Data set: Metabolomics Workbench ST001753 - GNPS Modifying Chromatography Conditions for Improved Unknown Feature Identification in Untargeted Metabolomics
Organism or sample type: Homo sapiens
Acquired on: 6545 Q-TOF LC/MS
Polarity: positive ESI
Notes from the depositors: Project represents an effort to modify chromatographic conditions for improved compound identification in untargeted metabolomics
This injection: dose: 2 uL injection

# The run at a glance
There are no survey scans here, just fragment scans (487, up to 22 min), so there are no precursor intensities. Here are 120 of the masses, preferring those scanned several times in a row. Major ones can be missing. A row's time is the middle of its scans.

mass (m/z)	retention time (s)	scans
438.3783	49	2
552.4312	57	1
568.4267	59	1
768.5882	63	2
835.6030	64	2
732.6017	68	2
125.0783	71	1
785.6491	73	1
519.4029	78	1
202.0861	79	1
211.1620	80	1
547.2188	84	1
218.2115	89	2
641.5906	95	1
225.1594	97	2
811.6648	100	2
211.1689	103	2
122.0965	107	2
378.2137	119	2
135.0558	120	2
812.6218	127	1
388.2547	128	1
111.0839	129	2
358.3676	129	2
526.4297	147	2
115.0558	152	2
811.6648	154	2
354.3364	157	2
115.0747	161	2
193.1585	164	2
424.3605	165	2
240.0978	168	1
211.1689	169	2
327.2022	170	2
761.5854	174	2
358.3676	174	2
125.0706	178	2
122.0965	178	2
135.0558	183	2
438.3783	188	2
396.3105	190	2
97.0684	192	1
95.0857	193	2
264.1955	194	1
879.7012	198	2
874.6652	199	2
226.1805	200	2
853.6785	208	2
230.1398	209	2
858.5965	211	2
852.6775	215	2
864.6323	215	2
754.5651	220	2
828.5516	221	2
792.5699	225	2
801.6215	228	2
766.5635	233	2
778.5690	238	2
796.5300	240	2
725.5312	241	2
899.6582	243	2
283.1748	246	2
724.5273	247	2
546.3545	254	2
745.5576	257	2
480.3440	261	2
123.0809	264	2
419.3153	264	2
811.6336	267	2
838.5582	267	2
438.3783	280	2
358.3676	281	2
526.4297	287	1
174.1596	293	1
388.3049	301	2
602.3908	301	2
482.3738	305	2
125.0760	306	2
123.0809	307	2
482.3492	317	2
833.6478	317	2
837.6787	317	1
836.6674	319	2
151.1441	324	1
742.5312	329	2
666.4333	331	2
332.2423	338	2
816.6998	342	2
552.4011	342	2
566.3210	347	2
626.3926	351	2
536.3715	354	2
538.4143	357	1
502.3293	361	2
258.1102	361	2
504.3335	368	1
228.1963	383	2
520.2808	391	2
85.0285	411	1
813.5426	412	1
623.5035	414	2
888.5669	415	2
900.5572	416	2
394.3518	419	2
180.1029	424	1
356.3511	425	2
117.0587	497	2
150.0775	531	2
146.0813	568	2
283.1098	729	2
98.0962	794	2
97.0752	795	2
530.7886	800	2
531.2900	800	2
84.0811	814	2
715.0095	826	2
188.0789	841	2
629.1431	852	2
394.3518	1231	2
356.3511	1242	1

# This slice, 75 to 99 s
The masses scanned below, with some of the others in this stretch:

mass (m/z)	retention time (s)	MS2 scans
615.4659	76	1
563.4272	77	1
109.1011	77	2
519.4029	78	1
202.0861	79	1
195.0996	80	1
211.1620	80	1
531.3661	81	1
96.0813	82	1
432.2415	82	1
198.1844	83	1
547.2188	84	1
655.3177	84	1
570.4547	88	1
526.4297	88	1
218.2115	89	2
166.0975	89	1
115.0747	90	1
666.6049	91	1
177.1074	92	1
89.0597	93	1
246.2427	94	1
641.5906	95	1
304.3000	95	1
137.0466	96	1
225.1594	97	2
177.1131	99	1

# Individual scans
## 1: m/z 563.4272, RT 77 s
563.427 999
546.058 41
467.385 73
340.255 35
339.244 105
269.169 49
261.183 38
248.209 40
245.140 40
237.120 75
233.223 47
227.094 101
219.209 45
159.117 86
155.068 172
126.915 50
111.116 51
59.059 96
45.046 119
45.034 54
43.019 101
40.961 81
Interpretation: Small ions: 159.117 C12H15+, 111.116 C8H15+, 59.059 C2H7N2+, 45.034 C2H5O+. No formula scored well. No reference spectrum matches.

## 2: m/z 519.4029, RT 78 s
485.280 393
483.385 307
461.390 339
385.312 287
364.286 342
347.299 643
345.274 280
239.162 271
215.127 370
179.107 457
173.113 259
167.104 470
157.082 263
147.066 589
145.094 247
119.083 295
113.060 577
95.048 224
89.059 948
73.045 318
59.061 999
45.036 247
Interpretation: Small ions: 113.060 C6H9O2+, 89.059 C4H9O2+, 59.061 C2H7N2+. Often a marker: 89.059 (polyethylene glycol unit); isomers are possible. No formula scored well. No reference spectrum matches.

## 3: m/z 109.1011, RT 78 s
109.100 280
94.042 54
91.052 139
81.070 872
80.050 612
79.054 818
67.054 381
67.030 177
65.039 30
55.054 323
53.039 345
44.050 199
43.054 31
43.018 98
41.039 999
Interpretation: The ion is C8H13+. Estimated probability 0.99.
Peak assignments: m/z 41.039 C3H5+ (loss of C5H8); m/z 53.039 C4H5+ (loss of C4H8); m/z 55.054 C4H7+ (loss of C4H6); m/z 67.054 C5H7+ (loss of C3H6); m/z 79.054 C6H7+ (loss of C2H6); m/z 81.070 C6H9+ (loss of C2H4); m/z 109.100 C8H13+ (precursor)

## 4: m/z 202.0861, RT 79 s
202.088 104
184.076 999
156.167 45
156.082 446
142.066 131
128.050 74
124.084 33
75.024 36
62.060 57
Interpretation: Level 4: C12H11NO2 | [M+H]+.
Peak assignments: m/z 128.050 C9H6N+ (loss of C3H6O2); m/z 142.066 C10H8N+ (loss of C2H4O2); m/z 156.082 C11H10N+ (loss of CH2O2); m/z 184.076 C12H10NO+ (loss of H2O); m/z 202.088 C12H12NO2+ (precursor)

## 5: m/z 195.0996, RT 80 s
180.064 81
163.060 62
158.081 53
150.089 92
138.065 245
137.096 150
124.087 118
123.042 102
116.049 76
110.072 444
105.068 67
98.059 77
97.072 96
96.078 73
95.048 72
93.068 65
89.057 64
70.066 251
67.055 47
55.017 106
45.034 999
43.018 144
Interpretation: Small ions: 70.066 C4H8N+, 55.017 C3H3O+, 45.034 C2H5O+, 43.018 C2H3O+. Often a marker: 70.066 (proline immonium); isomers are possible. No formula scored well. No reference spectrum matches.

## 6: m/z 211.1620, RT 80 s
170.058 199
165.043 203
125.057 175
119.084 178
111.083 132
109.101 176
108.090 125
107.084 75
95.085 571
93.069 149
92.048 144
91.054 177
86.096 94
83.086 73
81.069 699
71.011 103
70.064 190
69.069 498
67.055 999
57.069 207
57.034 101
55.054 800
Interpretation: No formula scored well. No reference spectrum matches.

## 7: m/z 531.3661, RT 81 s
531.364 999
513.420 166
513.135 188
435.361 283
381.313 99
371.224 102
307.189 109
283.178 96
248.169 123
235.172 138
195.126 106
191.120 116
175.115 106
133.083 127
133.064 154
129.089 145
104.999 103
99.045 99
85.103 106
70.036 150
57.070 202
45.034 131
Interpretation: Small ions: 57.070 C4H9+, 45.034 C2H5O+. No formula scored well. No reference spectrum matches.

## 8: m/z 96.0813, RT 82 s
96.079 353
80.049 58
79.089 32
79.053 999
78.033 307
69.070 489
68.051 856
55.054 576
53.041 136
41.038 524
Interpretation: The ion is C6H10N+. Estimated probability 0.99.
Peak assignments: m/z 41.038 C3H5+ (loss of C3H5N); m/z 55.054 C4H7+ (loss of C2H3N); m/z 69.070 C5H9+ (loss of HCN); m/z 79.053 C6H7+ (loss of NH3); m/z 80.049 C5H6N+ (loss of CH4)

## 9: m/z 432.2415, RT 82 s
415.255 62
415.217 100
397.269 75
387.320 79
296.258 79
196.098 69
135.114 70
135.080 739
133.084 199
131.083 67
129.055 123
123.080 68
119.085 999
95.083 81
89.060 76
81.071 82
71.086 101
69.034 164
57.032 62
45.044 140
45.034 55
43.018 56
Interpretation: Small ions: 89.060 C4H9O2+, 81.071 C6H9+, 71.086 C5H11+, 69.034 C4H5O+, 57.032 C3H5O+, 45.034 C2H5O+, 43.018 C2H3O+. No formula scored well. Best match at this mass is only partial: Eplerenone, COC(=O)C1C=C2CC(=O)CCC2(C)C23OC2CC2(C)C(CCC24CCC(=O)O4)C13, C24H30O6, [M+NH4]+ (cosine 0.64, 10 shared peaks).

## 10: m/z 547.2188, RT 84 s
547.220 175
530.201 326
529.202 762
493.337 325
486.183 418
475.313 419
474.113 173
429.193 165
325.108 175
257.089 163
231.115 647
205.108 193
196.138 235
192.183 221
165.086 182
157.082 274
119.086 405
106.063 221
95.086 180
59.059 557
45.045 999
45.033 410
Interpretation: Small ions: 119.086 C9H11+, 95.086 C7H11+, 45.033 C2H5O+. No formula scored well. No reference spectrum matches.

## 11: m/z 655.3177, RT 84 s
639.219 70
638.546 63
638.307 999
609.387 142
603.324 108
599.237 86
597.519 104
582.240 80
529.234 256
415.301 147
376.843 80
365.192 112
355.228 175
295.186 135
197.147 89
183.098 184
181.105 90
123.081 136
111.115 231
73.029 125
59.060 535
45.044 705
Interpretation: Small ions: 123.081 C8H11O+, 73.029 C3H5O2+, 59.060 C2H7N2+. No formula scored well. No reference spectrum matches.

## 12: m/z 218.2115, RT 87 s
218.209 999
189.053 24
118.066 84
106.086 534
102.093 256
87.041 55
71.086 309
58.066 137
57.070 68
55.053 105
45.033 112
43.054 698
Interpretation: Ranked ion formulas (unconfirmed): C12H28NO2+, score 0.75. Assuming C12H28NO2+: fragment formulas: 106.086 C4H12NO2+, 71.086 C5H11+, 58.066 C3H8N+, 57.070 C4H9+, 55.053 C4H7+, 45.033 C2H5O+, 43.054 C3H7+. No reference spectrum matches.

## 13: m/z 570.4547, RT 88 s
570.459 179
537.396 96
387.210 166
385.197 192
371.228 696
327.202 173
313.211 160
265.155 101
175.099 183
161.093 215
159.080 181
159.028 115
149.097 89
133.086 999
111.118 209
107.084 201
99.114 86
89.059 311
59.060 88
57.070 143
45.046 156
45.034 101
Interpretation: Small ions: 149.097 C10H13O+, 133.086 C6H13O3+, 111.118 C8H15+, 89.059 C4H9O2+, 59.060 C2H7N2+, 57.070 C4H9+, 45.034 C2H5O+. Often a marker: 133.086 (polyethylene glycol unit), 89.059 (polyethylene glycol unit); isomers are possible. No formula scored well. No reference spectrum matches.

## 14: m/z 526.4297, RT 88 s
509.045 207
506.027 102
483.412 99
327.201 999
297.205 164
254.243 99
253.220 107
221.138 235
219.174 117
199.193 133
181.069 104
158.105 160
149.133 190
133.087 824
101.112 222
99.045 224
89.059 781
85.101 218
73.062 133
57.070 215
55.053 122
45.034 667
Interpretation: Small ions: 149.133 C11H17+, 89.059 C4H9O2+, 85.101 C6H13+, 57.070 C4H9+, 55.053 C4H7+, 45.034 C2H5O+. Often a marker: 89.059 (polyethylene glycol unit); isomers are possible. No formula scored well. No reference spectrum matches.

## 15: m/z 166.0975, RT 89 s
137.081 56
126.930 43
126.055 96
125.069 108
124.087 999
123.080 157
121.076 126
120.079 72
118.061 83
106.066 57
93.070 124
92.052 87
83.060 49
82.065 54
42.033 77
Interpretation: C8H12N3O+; most likely C8H11N3O as [M+H]+. No structure assigned. Estimated probability 0.81.
Chance of each structure for C8H11N3O [M+H]+: CC(=O)Nc1cc(C)cc(N)n1 (in silico), p=0.04; CC(=O)Nc1ccc(C)c(N)n1 (in silico), p=0.03; CC(=O)Nc1nc(N)ccc1C (in silico), p=0.03; not listed, p=0.90
Peak assignments: m/z 42.033 C2H4N+; m/z 82.065 C5H8N+ (loss of C3H4N2O); m/z 83.060 C4H7N2+ (loss of C4H5NO); m/z 93.070 C7H9+ (loss of CH3N3O); m/z 121.076 C7H9N2+ (loss of CH3NO); m/z 124.087 C6H10N3+ (loss of C2H2O)

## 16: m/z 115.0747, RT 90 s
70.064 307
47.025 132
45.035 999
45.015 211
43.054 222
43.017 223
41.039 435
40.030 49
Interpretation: Small ions: 70.064 C4H8N+, 43.054 C3H7+, 43.017 C2H3O+, 41.039 C3H5+. Often a marker: 70.064 (proline immonium); isomers are possible. No formula scored well. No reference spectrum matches.

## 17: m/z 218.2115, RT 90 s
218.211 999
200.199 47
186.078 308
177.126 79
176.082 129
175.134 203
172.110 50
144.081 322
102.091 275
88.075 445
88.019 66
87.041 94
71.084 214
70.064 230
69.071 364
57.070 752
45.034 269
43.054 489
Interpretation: The ion is C12H28NO2+. Estimated probability 0.98.
Peak assignments: m/z 43.054 C3H7+; m/z 45.034 C2H5O+; m/z 57.070 C4H9+; m/z 69.071 C5H9+; m/z 70.064 C4H8N+; m/z 88.075 C4H10NO+; m/z 102.091 C5H12NO+; m/z 218.211 C12H28NO2+ (precursor)

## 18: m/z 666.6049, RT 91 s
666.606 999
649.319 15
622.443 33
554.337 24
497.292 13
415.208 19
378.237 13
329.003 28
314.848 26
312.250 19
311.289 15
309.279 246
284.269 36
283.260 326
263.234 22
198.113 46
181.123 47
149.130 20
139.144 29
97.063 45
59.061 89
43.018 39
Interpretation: Small ions: 59.061 C2H7N2+, 43.018 C2H3O+. No formula scored well. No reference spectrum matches.

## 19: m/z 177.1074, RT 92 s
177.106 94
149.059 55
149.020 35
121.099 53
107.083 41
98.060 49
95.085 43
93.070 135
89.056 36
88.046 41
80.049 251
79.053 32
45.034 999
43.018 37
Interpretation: Small ions: 45.034 C2H5O+. No formula scored well. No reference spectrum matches.

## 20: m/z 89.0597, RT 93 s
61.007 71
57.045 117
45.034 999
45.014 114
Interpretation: The ion is C4H9O2+. Estimated probability 1.00.
Peak assignments: m/z 45.034 C2H5O+ (loss of C2H4O)

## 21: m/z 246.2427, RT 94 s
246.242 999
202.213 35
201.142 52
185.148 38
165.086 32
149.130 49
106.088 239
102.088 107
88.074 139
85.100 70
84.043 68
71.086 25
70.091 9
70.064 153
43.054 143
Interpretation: The ion is C14H32NO2+.

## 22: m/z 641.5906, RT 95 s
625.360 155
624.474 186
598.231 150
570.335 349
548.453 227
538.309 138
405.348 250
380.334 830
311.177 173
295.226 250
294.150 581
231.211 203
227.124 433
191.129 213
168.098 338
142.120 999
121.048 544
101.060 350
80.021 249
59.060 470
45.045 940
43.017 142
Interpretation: Small ions: 101.060 C5H9O2+, 59.060 C2H7N2+, 43.017 C2H3O+. No formula scored well. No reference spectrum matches.

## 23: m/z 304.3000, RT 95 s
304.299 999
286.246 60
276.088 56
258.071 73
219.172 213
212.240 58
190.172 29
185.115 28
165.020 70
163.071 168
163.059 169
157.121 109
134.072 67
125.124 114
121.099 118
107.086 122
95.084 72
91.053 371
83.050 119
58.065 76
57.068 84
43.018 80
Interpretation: Best ion formula, uncertain: C21H38N+. Much of the strong signal is not assigned to this ion.

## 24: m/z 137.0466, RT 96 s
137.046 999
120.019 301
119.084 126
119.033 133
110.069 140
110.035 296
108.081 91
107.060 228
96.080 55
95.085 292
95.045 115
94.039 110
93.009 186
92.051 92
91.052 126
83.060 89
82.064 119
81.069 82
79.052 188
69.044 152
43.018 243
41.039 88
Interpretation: C5H5N4O+; most likely C5H4N4O as [M+H]+. No structure assigned.

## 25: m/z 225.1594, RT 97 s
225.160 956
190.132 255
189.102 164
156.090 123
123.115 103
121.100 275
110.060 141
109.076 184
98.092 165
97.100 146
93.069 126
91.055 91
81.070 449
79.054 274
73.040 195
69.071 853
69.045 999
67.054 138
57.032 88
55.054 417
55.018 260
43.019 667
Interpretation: C12H21N2O2+; most likely C12H20N2O2 as [M+H]+. No structure assigned. Estimated probability 0.83.
Peak assignments: m/z 43.019 C2H3O+; m/z 55.018 C3H3O+; m/z 55.054 C4H7+; m/z 57.032 C3H5O+; m/z 67.054 C5H7+; m/z 69.045 C3H5N2+; m/z 73.040 C2H5N2O+; m/z 79.054 C6H7+; m/z 81.070 C6H9+; m/z 91.055 C7H7+; m/z 93.069 C7H9+; m/z 97.100 C7H13+; m/z 109.076 C6H9N2+; m/z 110.060 C6H8NO+; m/z 121.100 C9H13+; m/z 225.160 C12H21N2O2+ (precursor)

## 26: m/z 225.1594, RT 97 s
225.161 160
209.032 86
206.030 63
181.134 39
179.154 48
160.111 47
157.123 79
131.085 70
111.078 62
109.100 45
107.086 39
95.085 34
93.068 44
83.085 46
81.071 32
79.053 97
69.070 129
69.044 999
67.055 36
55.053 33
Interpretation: C12H21N2O2+; most likely C12H20N2O2 as [M+H]+. No structure assigned. Estimated probability 0.97.
Chance of each structure for C12H20N2O2 [M+H]+: 9-imidazol-1-ylnonanoic acid, O=C(O)CCCCCCCCn1ccnc1 (in silico), p=0.10; 2-imidazol-1-ylnonanoic acid, CCCCCCCC(C(=O)O)n1ccnc1, p=0.03; not listed, p=0.87
Peak assignments: m/z 69.044 C3H5N2+; m/z 69.070 C5H9+; m/z 83.085 C6H11+; m/z 109.100 C8H13+; m/z 131.085 C10H11+; m/z 157.123 C9H17O2+ (loss of C3H4N2); m/z 179.154 C11H19N2+ (loss of CH2O2); m/z 225.161 C12H21N2O2+ (precursor)

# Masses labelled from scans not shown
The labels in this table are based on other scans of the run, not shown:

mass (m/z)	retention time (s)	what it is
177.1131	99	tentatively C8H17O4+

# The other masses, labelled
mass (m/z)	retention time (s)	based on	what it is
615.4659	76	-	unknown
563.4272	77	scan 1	unknown
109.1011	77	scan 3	C8H13+
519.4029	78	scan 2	unknown
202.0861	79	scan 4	probably C12H11NO2 [M+H]+
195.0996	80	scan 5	unknown
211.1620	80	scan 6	unknown
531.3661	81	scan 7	unknown
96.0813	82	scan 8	C6H10N+
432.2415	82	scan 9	unknown
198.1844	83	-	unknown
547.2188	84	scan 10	unknown
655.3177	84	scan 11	unknown
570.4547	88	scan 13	unknown
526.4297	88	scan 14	unknown
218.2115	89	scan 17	C12H28NO2+
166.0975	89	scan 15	probably C8H11N3O [M+H]+
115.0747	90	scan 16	unknown
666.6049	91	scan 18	unknown
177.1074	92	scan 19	unknown
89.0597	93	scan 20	C4H9O2+
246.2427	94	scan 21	probably C14H32NO2+
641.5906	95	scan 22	unknown
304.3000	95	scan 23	tentatively C21H38N+ (the spectrum may be mixed)
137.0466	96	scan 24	probably C5H4N4O [M+H]+
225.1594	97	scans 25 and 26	probably C12H20N2O2 [M+H]+